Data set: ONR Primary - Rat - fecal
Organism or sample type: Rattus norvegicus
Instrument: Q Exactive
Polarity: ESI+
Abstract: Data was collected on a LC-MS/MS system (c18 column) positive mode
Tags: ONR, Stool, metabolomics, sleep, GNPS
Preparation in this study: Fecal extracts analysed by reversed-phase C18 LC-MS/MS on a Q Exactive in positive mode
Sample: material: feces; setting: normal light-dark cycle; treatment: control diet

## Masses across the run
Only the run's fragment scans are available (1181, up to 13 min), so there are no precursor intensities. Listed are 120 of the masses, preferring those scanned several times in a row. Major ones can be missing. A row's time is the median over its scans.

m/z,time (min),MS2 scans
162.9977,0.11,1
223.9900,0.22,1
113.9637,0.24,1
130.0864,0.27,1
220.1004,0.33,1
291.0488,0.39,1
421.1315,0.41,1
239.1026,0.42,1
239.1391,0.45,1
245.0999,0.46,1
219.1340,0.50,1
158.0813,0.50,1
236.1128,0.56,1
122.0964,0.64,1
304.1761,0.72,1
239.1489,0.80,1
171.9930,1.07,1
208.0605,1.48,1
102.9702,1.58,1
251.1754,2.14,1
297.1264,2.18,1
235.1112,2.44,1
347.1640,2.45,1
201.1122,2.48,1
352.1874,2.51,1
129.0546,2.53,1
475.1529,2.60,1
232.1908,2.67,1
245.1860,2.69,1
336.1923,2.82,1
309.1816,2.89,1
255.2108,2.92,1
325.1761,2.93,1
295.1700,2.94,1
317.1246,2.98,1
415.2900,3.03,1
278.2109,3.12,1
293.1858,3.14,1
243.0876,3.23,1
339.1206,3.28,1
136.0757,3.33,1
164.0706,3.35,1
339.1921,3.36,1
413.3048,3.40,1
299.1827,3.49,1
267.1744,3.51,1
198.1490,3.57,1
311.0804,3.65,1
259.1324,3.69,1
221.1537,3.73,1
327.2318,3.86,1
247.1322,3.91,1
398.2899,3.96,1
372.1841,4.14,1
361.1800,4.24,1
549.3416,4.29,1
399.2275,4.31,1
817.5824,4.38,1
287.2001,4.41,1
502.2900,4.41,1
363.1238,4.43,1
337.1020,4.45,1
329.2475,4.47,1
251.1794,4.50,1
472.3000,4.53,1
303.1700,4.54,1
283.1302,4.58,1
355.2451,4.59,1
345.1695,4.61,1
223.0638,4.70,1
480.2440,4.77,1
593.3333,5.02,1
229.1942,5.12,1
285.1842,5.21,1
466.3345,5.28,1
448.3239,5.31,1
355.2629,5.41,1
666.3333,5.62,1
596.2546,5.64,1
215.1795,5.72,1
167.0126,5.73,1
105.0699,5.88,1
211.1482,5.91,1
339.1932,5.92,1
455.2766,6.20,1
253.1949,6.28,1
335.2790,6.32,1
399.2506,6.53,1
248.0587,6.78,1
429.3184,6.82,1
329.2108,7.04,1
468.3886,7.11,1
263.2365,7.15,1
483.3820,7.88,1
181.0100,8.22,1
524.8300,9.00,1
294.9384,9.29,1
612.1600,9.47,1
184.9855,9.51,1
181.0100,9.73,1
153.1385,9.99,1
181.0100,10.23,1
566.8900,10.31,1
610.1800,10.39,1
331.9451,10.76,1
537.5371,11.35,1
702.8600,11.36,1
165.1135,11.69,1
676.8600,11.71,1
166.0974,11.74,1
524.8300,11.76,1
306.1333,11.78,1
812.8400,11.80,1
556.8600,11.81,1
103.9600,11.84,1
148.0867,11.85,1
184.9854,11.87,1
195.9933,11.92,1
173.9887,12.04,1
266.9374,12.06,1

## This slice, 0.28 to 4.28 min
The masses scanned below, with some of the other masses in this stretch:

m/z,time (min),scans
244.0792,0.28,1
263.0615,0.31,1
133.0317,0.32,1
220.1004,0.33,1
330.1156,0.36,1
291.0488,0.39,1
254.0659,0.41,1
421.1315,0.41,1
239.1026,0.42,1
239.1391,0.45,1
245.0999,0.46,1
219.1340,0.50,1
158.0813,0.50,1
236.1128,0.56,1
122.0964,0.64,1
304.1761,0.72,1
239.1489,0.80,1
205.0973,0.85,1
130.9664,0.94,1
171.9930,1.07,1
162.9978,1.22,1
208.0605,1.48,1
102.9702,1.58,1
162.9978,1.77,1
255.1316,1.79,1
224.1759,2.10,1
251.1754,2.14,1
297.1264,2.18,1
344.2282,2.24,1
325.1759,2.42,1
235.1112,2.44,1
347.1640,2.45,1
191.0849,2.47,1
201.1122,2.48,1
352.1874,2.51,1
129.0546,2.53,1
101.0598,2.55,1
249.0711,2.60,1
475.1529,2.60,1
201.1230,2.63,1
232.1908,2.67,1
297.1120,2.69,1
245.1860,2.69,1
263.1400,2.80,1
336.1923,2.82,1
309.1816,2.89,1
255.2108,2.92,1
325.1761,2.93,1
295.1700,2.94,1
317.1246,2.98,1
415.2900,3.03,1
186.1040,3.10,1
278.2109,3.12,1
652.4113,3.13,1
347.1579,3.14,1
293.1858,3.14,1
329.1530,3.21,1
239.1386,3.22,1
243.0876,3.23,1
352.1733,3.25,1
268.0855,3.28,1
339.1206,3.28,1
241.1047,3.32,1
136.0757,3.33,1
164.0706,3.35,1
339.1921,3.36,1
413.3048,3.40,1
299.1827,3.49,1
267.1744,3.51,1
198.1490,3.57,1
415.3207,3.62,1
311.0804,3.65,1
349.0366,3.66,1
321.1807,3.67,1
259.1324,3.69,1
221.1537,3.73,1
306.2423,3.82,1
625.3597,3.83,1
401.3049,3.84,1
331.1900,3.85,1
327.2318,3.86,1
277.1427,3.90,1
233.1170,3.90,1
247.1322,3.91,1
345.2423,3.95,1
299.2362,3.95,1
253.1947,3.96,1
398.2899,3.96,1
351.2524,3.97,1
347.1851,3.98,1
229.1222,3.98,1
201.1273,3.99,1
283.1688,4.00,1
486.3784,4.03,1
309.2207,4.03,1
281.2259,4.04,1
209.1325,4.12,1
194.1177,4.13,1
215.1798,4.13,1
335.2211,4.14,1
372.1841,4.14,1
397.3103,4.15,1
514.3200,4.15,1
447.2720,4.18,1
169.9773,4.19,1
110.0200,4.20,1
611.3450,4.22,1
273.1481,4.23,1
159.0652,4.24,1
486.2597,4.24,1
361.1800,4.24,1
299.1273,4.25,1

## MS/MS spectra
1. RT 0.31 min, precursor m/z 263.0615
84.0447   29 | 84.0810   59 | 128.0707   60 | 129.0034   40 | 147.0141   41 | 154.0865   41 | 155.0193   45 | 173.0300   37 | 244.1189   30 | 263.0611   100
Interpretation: Low-mass fragments fit 84.0447 C4H6NO+.

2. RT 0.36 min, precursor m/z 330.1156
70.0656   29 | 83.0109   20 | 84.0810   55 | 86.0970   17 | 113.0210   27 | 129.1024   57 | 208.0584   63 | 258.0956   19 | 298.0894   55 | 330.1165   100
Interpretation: Tentative composition C12H21NNaO8+.
Chance of each structure for C12H21NO8 [M+Na]+:
COC1OC(CO)C(O)C(OC(C)C(=O)O)C1NC(C)=O 0.15
something else 0.85
Fragment ions:
70.0656 = C4H8N+
83.0109 = C2H4NaO2+
84.0810 = C5H10N+
86.0970 = C5H12N+
113.0210 = C3H6NaO3+
208.0584 = C8H11NNaO4+
258.0956 = C9H17NNaO6+ (C3H4O2 lost)
298.0894 = C11H17NNaO7+ (CH4O lost)
330.1165 = C12H21NNaO8+ (precursor)

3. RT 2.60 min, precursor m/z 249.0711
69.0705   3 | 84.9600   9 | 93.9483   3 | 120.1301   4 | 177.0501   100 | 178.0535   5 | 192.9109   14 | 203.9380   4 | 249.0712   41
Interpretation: Tentative formulas, best first: C8H13N2O7+, score 0.15.

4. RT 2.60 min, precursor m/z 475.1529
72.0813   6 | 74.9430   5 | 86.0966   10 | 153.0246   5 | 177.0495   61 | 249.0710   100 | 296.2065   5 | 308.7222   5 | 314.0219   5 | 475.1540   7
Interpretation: Low-mass fragments fit 86.0966 C5H12N+, 72.0813 C4H10N+.

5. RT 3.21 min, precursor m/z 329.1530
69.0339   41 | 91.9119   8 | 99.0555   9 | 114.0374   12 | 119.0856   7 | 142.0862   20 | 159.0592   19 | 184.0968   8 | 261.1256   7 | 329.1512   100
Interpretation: Tentative composition C15H25N2O4S+.
Fragment ions:
69.0339 = C4H5O+
99.0555 = C4H7N2O+
114.0374 = C5H8NS+
119.0856 = C9H11+
142.0862 = C7H12NO2+
159.0592 = C6H11N2OS+
184.0968 = C9H14NO3+
261.1256 = C11H21N2O3S+ (C4H4O lost)
329.1512 = C15H25N2O4S+ (precursor)

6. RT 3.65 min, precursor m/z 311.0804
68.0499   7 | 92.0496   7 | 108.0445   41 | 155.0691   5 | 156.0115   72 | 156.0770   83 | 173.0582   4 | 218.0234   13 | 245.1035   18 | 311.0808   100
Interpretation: C12H14N4O4S, seen as [M+H]+. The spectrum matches Sulfadimethoxine, COc1cc(NS(=O)(=O)c2ccc(N)cc2)nc(OC)n1 (MSI level 2). The isomer Sulfadoxine (COc1ncnc(NS(=O)(=O)c2ccc(N)cc2)c1OC) fits about as well.
Fragment ions:
92.0496 = C6H6N+
108.0445 = C6H6NO+
156.0115 = C6H6NO2S+
156.0770 = C6H10N3O2+
218.0234 = C6H8N3O4S+ (C6H7N lost)
245.1035 = C12H13N4O2+ (H2O2S lost)
311.0808 = C12H15N4O4S+ (precursor)

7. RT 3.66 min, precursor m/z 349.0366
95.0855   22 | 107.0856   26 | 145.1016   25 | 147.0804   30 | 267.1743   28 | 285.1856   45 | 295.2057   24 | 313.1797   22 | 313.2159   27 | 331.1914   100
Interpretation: Comes out with scan 6, and together they fit one molecule, C12H14N4O4S, as [M+H]+ there and [M+K]+ here. So this ion is probably C12H14KN4O4S+.

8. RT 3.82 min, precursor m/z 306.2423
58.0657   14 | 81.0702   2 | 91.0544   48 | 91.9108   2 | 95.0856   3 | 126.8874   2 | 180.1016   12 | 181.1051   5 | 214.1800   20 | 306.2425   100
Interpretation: Composition C19H32NO2+; not identified further.
Fragment ions:
58.0657 = C3H8N+
91.0544 = C7H7+
95.0856 = C7H11+
180.1016 = C10H14NO2+
214.1800 = C12H24NO2+ (C7H8 lost)
306.2425 = C19H32NO2+ (precursor)

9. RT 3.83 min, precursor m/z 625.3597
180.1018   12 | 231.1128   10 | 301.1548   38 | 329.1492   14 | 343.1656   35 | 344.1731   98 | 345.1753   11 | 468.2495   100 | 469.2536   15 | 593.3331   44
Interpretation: C34H49N4O7+; most likely C34H48N4O7 as [M+H]+. No structure assigned. Likely class: Tetrapyrroles and derivatives.
Fragment ions:
180.1018 = C10H14NO2+
231.1128 = C13H15N2O2+
301.1548 = C17H21N2O3+
329.1492 = C18H21N2O4+
343.1656 = C19H23N2O4+
344.1731 = C19H24N2O4+•
468.2495 = C26H34N3O5+
593.3331 = C33H45N4O6+ (CH4O lost)

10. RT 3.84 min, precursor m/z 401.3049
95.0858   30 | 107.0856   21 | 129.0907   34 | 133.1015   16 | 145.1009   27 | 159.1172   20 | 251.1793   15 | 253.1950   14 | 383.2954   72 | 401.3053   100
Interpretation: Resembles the [M+H-H2O]+ spectrum of Deoxycholic acid (CC(CCC(=O)O)C1CCC2C3CCC4CC(O)CCC4(C)C3CC(O)C12C, m/z 375.2894); the precursor differs by +C2H2. 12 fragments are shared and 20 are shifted. That gives C26H41O3+. The formula is firmer than the structure.
Fragment ions:
95.0858 = C7H11+
107.0856 = C8H11+
133.1015 = C10H13+
145.1009 = C11H13+
159.1172 = C12H15+
383.2954 = C26H39O2+ (H2O lost)
401.3053 = C26H41O3+ (precursor)

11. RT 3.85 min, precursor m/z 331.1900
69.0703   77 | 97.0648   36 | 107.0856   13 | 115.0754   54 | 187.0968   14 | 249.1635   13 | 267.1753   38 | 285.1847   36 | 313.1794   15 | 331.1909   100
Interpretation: Composition C20H27O4+; not identified further.
Fragment ions:
69.0703 = C5H9+
97.0648 = C6H9O+
107.0856 = C8H11+
115.0754 = C6H11O2+
187.0968 = C9H15O4+
249.1635 = C19H21+
267.1753 = C19H23O+ (CH2O2 + H2O lost)
285.1847 = C19H25O2+ (CH2O2 lost)
313.1794 = C20H25O3+ (H2O lost)
331.1909 = C20H27O4+ (precursor)

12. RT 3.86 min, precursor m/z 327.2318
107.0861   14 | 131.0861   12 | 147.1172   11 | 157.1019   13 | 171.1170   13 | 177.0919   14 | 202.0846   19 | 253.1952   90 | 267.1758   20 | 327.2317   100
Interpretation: Composition C22H31O2+; not identified further.
Fragment ions:
107.0861 = C8H11+
131.0861 = C10H11+
147.1172 = C11H15+
157.1019 = C12H13+
171.1170 = C13H15+
177.0919 = C11H13O2+
253.1952 = C19H25+ (C3H6O2 lost)
267.1758 = C19H23O+ (C3H8O lost)
327.2317 = C22H31O2+ (precursor)

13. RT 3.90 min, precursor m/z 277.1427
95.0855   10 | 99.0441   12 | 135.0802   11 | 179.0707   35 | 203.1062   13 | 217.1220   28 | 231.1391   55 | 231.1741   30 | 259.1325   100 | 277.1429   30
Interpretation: Composition C16H21O4+; not identified further.
Chance of each structure:
CC(=CCC1=C(C)C(=O)C(C)=C(C)C1=O)CCC(=O)O as [M+H]+ 0.10
Cc1c(C)c(O)c(C=CC2(C)CCC(=O)O2)c(C)c1O as [M+H]+ 0.05
Tocopheronic acid, CC1=C(C)C(=O)C(CCC(C)(O)CCC(=O)O)=C(C)C1=O as [M+H-H2O]+ 0.04
something else 0.81
Fragment ions:
95.0855 = C7H11+
99.0441 = C5H7O2+
135.0802 = C9H11O+
179.0707 = C10H11O3+ (C6H10O lost)
203.1062 = C13H15O2+ (C3H6O2 lost)
217.1220 = C14H17O2+ (C2H4O2 lost)
231.1391 = C15H19O2+ (CH2O2 lost)
259.1325 = C16H19O3+ (H2O lost)
277.1429 = C16H21O4+ (precursor)

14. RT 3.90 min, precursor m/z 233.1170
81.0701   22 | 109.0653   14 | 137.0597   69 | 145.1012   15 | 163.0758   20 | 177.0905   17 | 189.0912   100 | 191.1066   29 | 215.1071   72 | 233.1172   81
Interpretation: Composition C14H17O3+; not identified further.
Fragment ions:
81.0701 = C6H9+
109.0653 = C7H9O+
137.0597 = C8H9O2+ (C6H8O lost)
145.1012 = C11H13+ (C3H4O3 lost)
163.0758 = C10H11O2+ (C4H6O lost)
177.0905 = C11H13O2+ (C3H4O lost)
189.0912 = C12H13O2+ (C2H4O lost)
191.1066 = C12H15O2+ (C2H2O lost)
215.1071 = C14H15O2+ (H2O lost)
233.1172 = C14H17O3+ (precursor)

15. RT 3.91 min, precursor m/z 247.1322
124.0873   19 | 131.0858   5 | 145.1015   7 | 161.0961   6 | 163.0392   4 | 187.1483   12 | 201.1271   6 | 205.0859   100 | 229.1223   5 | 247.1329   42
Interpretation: Composition C15H19O3+; not identified further.
Fragment ions:
131.0858 = C10H11+
145.1015 = C11H13+
161.0961 = C11H13O+ (C4H6O2 lost)
201.1271 = C14H17O+ (CH2O2 lost)
205.0859 = C12H13O3+ (C3H6 lost)
229.1223 = C15H17O2+ (H2O lost)
247.1329 = C15H19O3+ (precursor)

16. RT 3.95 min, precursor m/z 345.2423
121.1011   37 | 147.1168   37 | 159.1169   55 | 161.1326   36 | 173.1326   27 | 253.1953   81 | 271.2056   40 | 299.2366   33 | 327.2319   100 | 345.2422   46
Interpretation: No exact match. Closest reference: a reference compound, CC1(C(=O)O)CCCC2(C)C1CCC13CC(CCC21)C1(CO)OC31 ([M+H-H2O]+ 317.2111), shifted by +28.0313 (+C2H4). (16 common, 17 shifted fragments) That gives C22H33O3+. Treat the relationship as a lead only.
Fragment ions:
121.1011 = C9H13+
147.1168 = C11H15+
159.1169 = C12H15+
161.1326 = C12H17+
173.1326 = C13H17+
253.1953 = C19H25+ (C3H8O3 lost)
271.2056 = C19H27O+ (C3H6O2 lost)
299.2366 = C21H31O+ (CH2O2 lost)
327.2319 = C22H31O2+ (H2O lost)
345.2422 = C22H33O3+ (precursor)

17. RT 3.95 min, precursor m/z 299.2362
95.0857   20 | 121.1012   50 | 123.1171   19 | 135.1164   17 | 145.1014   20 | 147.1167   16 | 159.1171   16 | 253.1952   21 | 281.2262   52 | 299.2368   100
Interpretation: Composition C21H31O+; not identified further. Likely class: Steroids and steroid derivatives.
Fragment ions:
95.0857 = C7H11+
121.1012 = C9H13+
123.1171 = C9H15+
135.1164 = C10H15+
145.1014 = C11H13+
147.1167 = C11H15+
159.1171 = C12H15+
253.1952 = C19H25+ (C2H6O lost)
281.2262 = C21H29+ (H2O lost)
299.2368 = C21H31O+ (precursor)

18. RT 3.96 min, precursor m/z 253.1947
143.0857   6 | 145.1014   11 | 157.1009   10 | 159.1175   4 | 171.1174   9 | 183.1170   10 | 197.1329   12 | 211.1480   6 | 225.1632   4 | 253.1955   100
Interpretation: Composition C19H25+; not identified further.
Fragment ions:
143.0857 = C11H11+
145.1014 = C11H13+
157.1009 = C12H13+ (C7H12 lost)
159.1175 = C12H15+ (C7H10 lost)
171.1174 = C13H15+ (C6H10 lost)
183.1170 = C14H15+ (C5H10 lost)
197.1329 = C15H17+ (C4H8 lost)
211.1480 = C16H19+ (C3H6 lost)
225.1632 = C17H21+ (C2H4 lost)
253.1955 = C19H25+ (precursor)

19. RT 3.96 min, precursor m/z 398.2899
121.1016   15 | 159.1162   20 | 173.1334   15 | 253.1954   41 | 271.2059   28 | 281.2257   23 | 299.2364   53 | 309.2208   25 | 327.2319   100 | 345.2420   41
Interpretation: C22H40NO5+; most likely C22H36O5 as [M+NH4]+. No structure assigned. Likely class: Steroids and steroid derivatives.
Chance of each structure for C22H36O5 [M+NH4]+:
Dinorhyocholic acid, CC(C(=O)O)C1CCC2C3C(O)C(O)C4CC(O)CCC4(C)C3CCC12C 0.11
Dinoravicholic acid, CC(C(=O)O)C1C(O)CC2C3C(O)CC4CC(O)CCC4(C)C3CCC21C 0.07
CC(C(=O)O)C1CCC2C3CCC4CC(O)(O)CCC4(C)C3CC(O)C12C 0.04
something else 0.78
Fragment ions:
121.1016 = C9H13+
159.1162 = C12H15+
173.1334 = C13H17+
253.1954 = C19H25+
271.2059 = C19H27O+
281.2257 = C21H29+
299.2364 = C21H31O+
309.2208 = C22H29O+
327.2319 = C22H31O2+
345.2420 = C22H33O3+ (2 H2O + NH3 lost)

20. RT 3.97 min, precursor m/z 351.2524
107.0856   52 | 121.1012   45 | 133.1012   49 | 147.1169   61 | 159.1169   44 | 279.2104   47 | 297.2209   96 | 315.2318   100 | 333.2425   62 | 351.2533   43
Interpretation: Composition C21H35O4+; not identified further. Likely class: Steroids and steroid derivatives.
Fragment ions:
107.0856 = C8H11+
121.1012 = C9H13+
133.1012 = C10H13+
147.1169 = C11H15+
159.1169 = C12H15+
279.2104 = C21H27+
297.2209 = C21H29O+ (3 H2O lost)
315.2318 = C21H31O2+ (2 H2O lost)
333.2425 = C21H33O3+ (H2O lost)
351.2533 = C21H35O4+ (precursor)

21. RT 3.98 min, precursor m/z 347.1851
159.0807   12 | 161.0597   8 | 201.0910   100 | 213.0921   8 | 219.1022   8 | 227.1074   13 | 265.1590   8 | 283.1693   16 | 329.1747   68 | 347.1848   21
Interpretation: Composition C20H27O5+; not identified further.
Fragment ions:
159.0807 = C11H11O+
161.0597 = C10H9O2+
201.0910 = C13H13O2+
213.0921 = C14H13O2+
219.1022 = C13H15O3+
227.1074 = C15H15O2+
265.1590 = C19H21O+
283.1693 = C19H23O2+ (CH2O2 + H2O lost)
329.1747 = C20H25O4+ (H2O lost)
347.1848 = C20H27O5+ (precursor)

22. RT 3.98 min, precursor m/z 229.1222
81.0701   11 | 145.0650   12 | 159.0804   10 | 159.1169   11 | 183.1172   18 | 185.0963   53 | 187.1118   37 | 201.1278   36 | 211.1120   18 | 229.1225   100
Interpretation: Composition C15H17O2+; not identified further.
Fragment ions:
81.0701 = C6H9+
145.0650 = C10H9O+ (C5H8O lost)
159.0804 = C11H11O+ (C4H6O lost)
159.1169 = C12H15+ (C3H2O2 lost)
183.1172 = C14H15+ (CH2O2 lost)
185.0963 = C13H13O+ (C2H4O lost)
187.1118 = C13H15O+ (C2H2O lost)
201.1278 = C14H17O+ (CO lost)
211.1120 = C15H15O+ (H2O lost)
229.1225 = C15H17O2+ (precursor)

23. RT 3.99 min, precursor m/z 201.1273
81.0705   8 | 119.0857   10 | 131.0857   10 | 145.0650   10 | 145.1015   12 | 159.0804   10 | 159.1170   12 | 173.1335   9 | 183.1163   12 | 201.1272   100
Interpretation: Composition C14H17O+; not identified further.
Fragment ions:
81.0705 = C6H9+
119.0857 = C9H11+ (C5H6O lost)
131.0857 = C10H11+ (C4H6O lost)
145.0650 = C10H9O+ (C4H8 lost)
145.1015 = C11H13+ (C3H4O lost)
159.0804 = C11H11O+ (C3H6 lost)
159.1170 = C12H15+ (C2H2O lost)
173.1335 = C13H17+ (CO lost)
183.1163 = C14H15+ (H2O lost)
201.1272 = C14H17O+ (precursor)

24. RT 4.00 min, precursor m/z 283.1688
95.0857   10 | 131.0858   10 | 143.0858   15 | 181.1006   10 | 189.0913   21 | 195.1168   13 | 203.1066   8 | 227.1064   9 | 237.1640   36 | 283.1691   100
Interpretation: Composition C19H23O2+; not identified further.
Fragment ions:
95.0857 = C7H11+
131.0858 = C10H11+
143.0858 = C11H11+
181.1006 = C14H13+
189.0913 = C12H13O2+ (C7H10 lost)
195.1168 = C15H15+ (C4H8O2 lost)
203.1066 = C13H15O2+ (C6H8 lost)
227.1064 = C15H15O2+ (C4H8 lost)
237.1640 = C18H21+ (CH2O2 lost)
283.1691 = C19H23O2+ (precursor)

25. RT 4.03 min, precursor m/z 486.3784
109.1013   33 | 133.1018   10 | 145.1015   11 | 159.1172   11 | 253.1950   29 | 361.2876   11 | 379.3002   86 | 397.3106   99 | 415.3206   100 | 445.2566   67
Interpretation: C27H52NO6+; most likely C27H48O6 as [M+NH4]+. No structure assigned. Likely class: Steroids and steroid derivatives.
Fragment ions:
109.1013 = C8H13+
133.1018 = C10H13+
145.1015 = C11H13+
159.1172 = C12H15+
253.1950 = C19H25+
397.3106 = C27H41O2+
415.3206 = C27H43O3+

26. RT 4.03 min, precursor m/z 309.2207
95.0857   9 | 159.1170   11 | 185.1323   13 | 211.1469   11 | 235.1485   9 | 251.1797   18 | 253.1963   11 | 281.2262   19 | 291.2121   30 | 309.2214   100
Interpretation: Composition C22H29O+; not identified further.
Fragment ions:
95.0857 = C7H11+
159.1170 = C12H15+
185.1323 = C14H17+
235.1485 = C18H19+ (C4H10O lost)
251.1797 = C19H23+ (C3H6O lost)
253.1963 = C19H25+ (C3H4O lost)
281.2262 = C21H29+ (CO lost)
291.2121 = C22H27+ (H2O lost)
309.2214 = C22H29O+ (precursor)

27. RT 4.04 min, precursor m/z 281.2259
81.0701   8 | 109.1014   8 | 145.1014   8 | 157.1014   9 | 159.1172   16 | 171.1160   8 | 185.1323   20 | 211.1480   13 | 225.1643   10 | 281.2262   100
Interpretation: Composition C21H29+; not identified further.
Fragment ions:
81.0701 = C6H9+
109.1014 = C8H13+
145.1014 = C11H13+
157.1014 = C12H13+
159.1172 = C12H15+
171.1160 = C13H15+
185.1323 = C14H17+ (C7H12 lost)
211.1480 = C16H19+ (C5H10 lost)
225.1643 = C17H21+ (C4H8 lost)
281.2262 = C21H29+ (precursor)

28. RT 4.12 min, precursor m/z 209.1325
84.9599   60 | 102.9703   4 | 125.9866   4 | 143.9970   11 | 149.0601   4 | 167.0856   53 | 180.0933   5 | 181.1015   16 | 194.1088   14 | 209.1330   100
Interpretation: Tentative composition C16H17+.
Fragment ions:
167.0856 = C13H11+ (C3H6 lost)
181.1015 = C14H13+ (C2H4 lost)
194.1088 = C15H14+•
209.1330 = C16H17+ (precursor)

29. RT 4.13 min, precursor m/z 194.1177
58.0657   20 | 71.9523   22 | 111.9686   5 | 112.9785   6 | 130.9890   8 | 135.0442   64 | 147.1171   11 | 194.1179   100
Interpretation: C11H16NO2+; most likely C11H16NO2 as [M]+. No structure assigned.
Chance of each structure for C11H16NO2 [M]+:
(4-carboxyphenyl)methyl-trimethylazanium, C[N+](C)(C)Cc1ccc(C(=O)O)cc1 0.48
(3-carboxyphenyl)methyl-trimethylazanium, C[N+](C)(C)Cc1cccc(C(=O)O)c1 0.03
something else 0.49
Fragment ions:
58.0657 = C3H8N+
135.0442 = C8H7O2+ (C3H9N lost)
194.1179 = C11H16NO2+ (precursor)

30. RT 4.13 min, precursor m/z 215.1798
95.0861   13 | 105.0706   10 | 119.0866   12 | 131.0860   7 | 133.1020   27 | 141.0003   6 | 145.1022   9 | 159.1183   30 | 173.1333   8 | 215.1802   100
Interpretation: Composition C16H23+; not identified further.
Fragment ions:
95.0861 = C7H11+
105.0706 = C8H9+
119.0866 = C9H11+ (C7H12 lost)
131.0860 = C10H11+ (C6H12 lost)
133.1020 = C10H13+ (C6H10 lost)
145.1022 = C11H13+ (C5H10 lost)
173.1333 = C13H17+ (C3H6 lost)
215.1802 = C16H23+ (precursor)

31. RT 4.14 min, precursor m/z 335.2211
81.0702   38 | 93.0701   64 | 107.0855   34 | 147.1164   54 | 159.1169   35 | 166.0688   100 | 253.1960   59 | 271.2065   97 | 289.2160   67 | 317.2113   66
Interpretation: Composition C20H31O4+; not identified further.
Chance of each structure for C20H30O4 [M+H]+:
CC12CCC3(O)C(CCC4C(C)(C(=O)O)CCCC43C)(CC1=O)C2 0.07
CC(C)C12CCC3(CCC4C(C)(C(=O)O)CCCC4(C)C3=O)C1O2 0.06
C=CC1(C)CC(O)C2(CCC3C(C)(C(=O)O)CCCC3(C)C2=O)C1 0.05
CC(C)C1=CC23CCC4C(C)(C(=O)O)CCCC4(C)C2CC1OO3 0.04
CC1(O)C(=O)C23CCC4C(C)(C(=O)O)CCCC4(C)C2CCC1C3 0.04
something else 0.74
Fragment ions:
81.0702 = C6H9+
93.0701 = C7H9+
107.0855 = C8H11+
147.1164 = C11H15+
159.1169 = C12H15+
253.1960 = C19H25+
271.2065 = C19H27O+ (CH2O2 + H2O lost)
289.2160 = C19H29O2+ (CH2O2 lost)
317.2113 = C20H29O3+ (H2O lost)

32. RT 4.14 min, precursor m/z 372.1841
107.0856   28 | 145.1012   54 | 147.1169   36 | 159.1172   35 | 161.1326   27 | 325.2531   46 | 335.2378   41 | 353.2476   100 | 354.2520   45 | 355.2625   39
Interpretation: Low-mass fragments fit 161.1326 C12H17+, 159.1172 C12H15+, 147.1169 C11H15+, 145.1012 C11H13+, 107.0856 C8H11+.

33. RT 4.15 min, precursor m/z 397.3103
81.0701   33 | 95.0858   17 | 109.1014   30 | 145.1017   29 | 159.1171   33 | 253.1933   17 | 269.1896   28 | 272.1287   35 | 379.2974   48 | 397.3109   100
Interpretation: Composition C27H41O2+; not identified further. Likely class: Steroids and steroid derivatives.
Fragment ions:
81.0701 = C6H9+
95.0858 = C7H11+
109.1014 = C8H13+
145.1017 = C11H13+
159.1171 = C12H15+
269.1896 = C19H25O+
397.3109 = C27H41O2+ (precursor)

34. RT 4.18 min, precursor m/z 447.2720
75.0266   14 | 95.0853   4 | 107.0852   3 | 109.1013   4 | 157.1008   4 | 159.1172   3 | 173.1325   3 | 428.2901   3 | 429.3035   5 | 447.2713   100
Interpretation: Tentative composition C24H40NaO6+. A better scan would help confirm this.
Fragment ions:
95.0853 = C7H11+
107.0852 = C8H11+
109.1013 = C8H13+
157.1008 = C12H13+
159.1172 = C12H15+
173.1325 = C13H17+
447.2713 = C24H40NaO6+ (precursor)

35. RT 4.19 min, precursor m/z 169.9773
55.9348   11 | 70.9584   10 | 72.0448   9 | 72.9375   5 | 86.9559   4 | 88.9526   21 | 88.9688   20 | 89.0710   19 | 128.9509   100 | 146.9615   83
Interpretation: Reads as inorganic or metal-containing ion.

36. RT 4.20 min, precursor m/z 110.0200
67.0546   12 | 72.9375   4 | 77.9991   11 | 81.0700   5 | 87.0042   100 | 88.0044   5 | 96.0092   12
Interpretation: Unassigned.

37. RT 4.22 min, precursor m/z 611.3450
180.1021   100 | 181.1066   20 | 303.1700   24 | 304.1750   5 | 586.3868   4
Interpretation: C33H47N4O7+; most likely C33H46N4O7 as [M+H]+. No structure assigned. Likely class: Tetrapyrroles and derivatives.
Fragment ions:
180.1021 = C10H14NO2+
303.1700 = C17H23N2O3+

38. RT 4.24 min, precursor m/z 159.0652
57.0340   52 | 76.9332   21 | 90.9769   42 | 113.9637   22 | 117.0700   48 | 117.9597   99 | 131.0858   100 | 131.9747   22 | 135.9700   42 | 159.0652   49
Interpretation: Tentative composition C7H11O4+. A better scan would help confirm this.

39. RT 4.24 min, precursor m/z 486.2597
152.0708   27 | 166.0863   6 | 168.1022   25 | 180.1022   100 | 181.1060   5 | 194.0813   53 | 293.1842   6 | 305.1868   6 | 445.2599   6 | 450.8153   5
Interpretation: C26H36N3O6+; most likely C26H35N3O6 as [M+H]+. No structure assigned.
Chance of each structure for C26H35N3O6 [M+H]+:
CCC1C(=O)NC(Cc2[nH]c(Cc3[nH]c(C=O)c(C)c3CCC(=O)O)c(CCC(=O)O)c2C)C1C (in silico) 0.12
something else 0.88
Fragment ions:
152.0708 = C8H10NO2+
166.0863 = C9H12NO2+
168.1022 = C9H14NO2+
180.1022 = C10H14NO2+
194.0813 = C10H12NO3+
305.1868 = C17H25N2O3+

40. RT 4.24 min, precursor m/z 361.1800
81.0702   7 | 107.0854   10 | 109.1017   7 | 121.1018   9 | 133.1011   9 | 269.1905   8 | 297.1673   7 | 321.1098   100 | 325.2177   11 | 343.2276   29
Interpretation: Tentative composition C24H25O3+. Possibly formed in the source. Much of the strong signal is not assigned to this ion.

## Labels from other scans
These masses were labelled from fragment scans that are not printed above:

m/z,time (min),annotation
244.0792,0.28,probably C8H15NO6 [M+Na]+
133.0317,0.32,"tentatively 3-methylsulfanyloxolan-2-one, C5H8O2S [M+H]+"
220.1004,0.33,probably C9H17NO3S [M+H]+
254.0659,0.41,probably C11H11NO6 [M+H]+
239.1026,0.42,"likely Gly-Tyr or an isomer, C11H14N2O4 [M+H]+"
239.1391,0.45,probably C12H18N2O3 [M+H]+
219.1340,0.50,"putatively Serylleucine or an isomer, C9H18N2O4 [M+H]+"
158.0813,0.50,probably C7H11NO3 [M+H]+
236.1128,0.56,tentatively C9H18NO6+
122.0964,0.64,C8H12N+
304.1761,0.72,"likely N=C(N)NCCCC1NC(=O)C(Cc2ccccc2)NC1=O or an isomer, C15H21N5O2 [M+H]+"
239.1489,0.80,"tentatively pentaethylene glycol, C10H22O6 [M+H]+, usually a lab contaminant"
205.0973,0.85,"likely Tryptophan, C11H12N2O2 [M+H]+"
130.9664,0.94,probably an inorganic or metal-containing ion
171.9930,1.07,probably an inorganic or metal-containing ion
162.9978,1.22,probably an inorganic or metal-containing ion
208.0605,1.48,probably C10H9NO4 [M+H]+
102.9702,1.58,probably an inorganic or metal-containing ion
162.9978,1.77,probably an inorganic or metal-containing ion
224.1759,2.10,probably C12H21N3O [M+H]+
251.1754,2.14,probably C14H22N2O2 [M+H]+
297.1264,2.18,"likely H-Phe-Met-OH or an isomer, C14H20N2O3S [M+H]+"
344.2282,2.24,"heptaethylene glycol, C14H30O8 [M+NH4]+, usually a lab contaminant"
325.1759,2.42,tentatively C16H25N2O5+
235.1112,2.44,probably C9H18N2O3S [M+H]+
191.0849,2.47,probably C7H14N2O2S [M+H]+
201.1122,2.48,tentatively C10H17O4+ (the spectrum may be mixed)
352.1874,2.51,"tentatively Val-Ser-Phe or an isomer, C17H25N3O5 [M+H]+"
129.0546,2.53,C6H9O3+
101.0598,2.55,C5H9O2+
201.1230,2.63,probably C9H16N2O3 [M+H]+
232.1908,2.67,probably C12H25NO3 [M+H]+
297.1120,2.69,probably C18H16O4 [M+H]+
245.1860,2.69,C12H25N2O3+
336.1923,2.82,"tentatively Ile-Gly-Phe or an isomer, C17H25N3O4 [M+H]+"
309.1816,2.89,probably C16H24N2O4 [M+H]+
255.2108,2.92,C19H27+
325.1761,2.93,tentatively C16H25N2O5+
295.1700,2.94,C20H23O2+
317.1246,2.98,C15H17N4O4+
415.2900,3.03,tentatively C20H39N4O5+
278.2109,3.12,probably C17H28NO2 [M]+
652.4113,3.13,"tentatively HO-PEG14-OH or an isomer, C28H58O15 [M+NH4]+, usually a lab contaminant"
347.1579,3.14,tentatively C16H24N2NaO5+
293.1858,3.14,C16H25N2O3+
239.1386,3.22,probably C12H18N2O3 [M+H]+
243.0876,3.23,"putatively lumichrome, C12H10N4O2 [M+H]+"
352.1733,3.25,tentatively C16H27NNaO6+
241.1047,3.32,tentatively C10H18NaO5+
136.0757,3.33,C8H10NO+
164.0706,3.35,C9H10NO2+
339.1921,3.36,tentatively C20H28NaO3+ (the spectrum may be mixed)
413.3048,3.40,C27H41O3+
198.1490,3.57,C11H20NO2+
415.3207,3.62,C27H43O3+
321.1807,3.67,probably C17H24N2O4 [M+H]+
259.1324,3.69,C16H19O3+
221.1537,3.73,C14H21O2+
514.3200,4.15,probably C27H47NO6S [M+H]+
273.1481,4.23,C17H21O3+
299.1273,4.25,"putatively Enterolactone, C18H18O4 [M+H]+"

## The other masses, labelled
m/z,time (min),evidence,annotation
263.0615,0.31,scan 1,unassigned
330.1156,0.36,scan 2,tentatively C12H21NNaO8+
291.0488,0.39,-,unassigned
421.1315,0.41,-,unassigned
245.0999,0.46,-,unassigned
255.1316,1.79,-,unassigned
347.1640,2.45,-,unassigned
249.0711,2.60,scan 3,unassigned
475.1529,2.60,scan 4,unassigned
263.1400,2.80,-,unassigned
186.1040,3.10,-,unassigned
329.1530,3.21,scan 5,tentatively C15H25N2O4S+
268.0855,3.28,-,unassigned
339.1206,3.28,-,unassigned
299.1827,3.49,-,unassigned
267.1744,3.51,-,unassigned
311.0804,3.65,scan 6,"putatively Sulfadimethoxine or an isomer, C12H14N4O4S [M+H]+, often an added standard"
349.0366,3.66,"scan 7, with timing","probably [M+K]+ of the molecule that gives 311.0804 (putatively Sulfadimethoxine or an isomer), often an added standard"
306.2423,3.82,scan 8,C19H32NO2+
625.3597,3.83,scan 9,probably C34H48N4O7 [M+H]+
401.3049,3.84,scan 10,C26H41O3+
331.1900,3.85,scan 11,C20H27O4+
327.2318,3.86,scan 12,C22H31O2+
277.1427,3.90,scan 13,C16H21O4+
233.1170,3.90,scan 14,C14H17O3+
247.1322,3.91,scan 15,C15H19O3+
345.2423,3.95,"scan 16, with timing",probably [M+H-2H2O]+ of the molecule that gives 398.2899 (C22H36O5)
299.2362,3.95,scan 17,C21H31O+
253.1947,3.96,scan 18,C19H25+
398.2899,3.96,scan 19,probably C22H36O5 [M+NH4]+
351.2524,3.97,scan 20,C21H35O4+
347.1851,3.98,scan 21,C20H27O5+
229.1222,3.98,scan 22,C15H17O2+
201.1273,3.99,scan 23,C14H17O+
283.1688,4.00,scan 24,C19H23O2+
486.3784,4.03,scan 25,probably C27H48O6 [M+NH4]+
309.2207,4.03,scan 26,C22H29O+
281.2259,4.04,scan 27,C21H29+
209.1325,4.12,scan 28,tentatively C16H17+
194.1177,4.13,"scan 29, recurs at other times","probably C11H16NO2 [M]+ (perhaps background, or a peak's tail)"
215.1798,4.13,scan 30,C16H23+
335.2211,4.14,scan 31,C20H31O4+
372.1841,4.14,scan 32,unassigned
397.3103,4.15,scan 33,C27H41O2+
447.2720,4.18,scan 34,tentatively C24H40NaO6+
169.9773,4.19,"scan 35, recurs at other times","probably an inorganic or metal-containing ion (perhaps background, or a peak's tail)"
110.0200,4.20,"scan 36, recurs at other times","unassigned (perhaps background, or a peak's tail)"
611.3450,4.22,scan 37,probably C33H46N4O7 [M+H]+
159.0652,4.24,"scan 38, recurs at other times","tentatively C7H11O4+ (perhaps background, or a peak's tail)"
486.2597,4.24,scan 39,probably C26H35N3O6 [M+H]+
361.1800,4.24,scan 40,tentatively C24H25O3+ (the spectrum may be mixed)

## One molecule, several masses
- At 3.65 min, 2 masses probably come from one molecule, putatively Sulfadimethoxine or an isomer (C12H14N4O4S), often an added standard: 311.0804 [M+H]+ and 349.0366 [M+K]+.
- At 3.96 min, 2 masses probably come from one molecule, C22H36O5: 398.2899 [M+NH4]+ and 345.2423 [M+H-2H2O]+.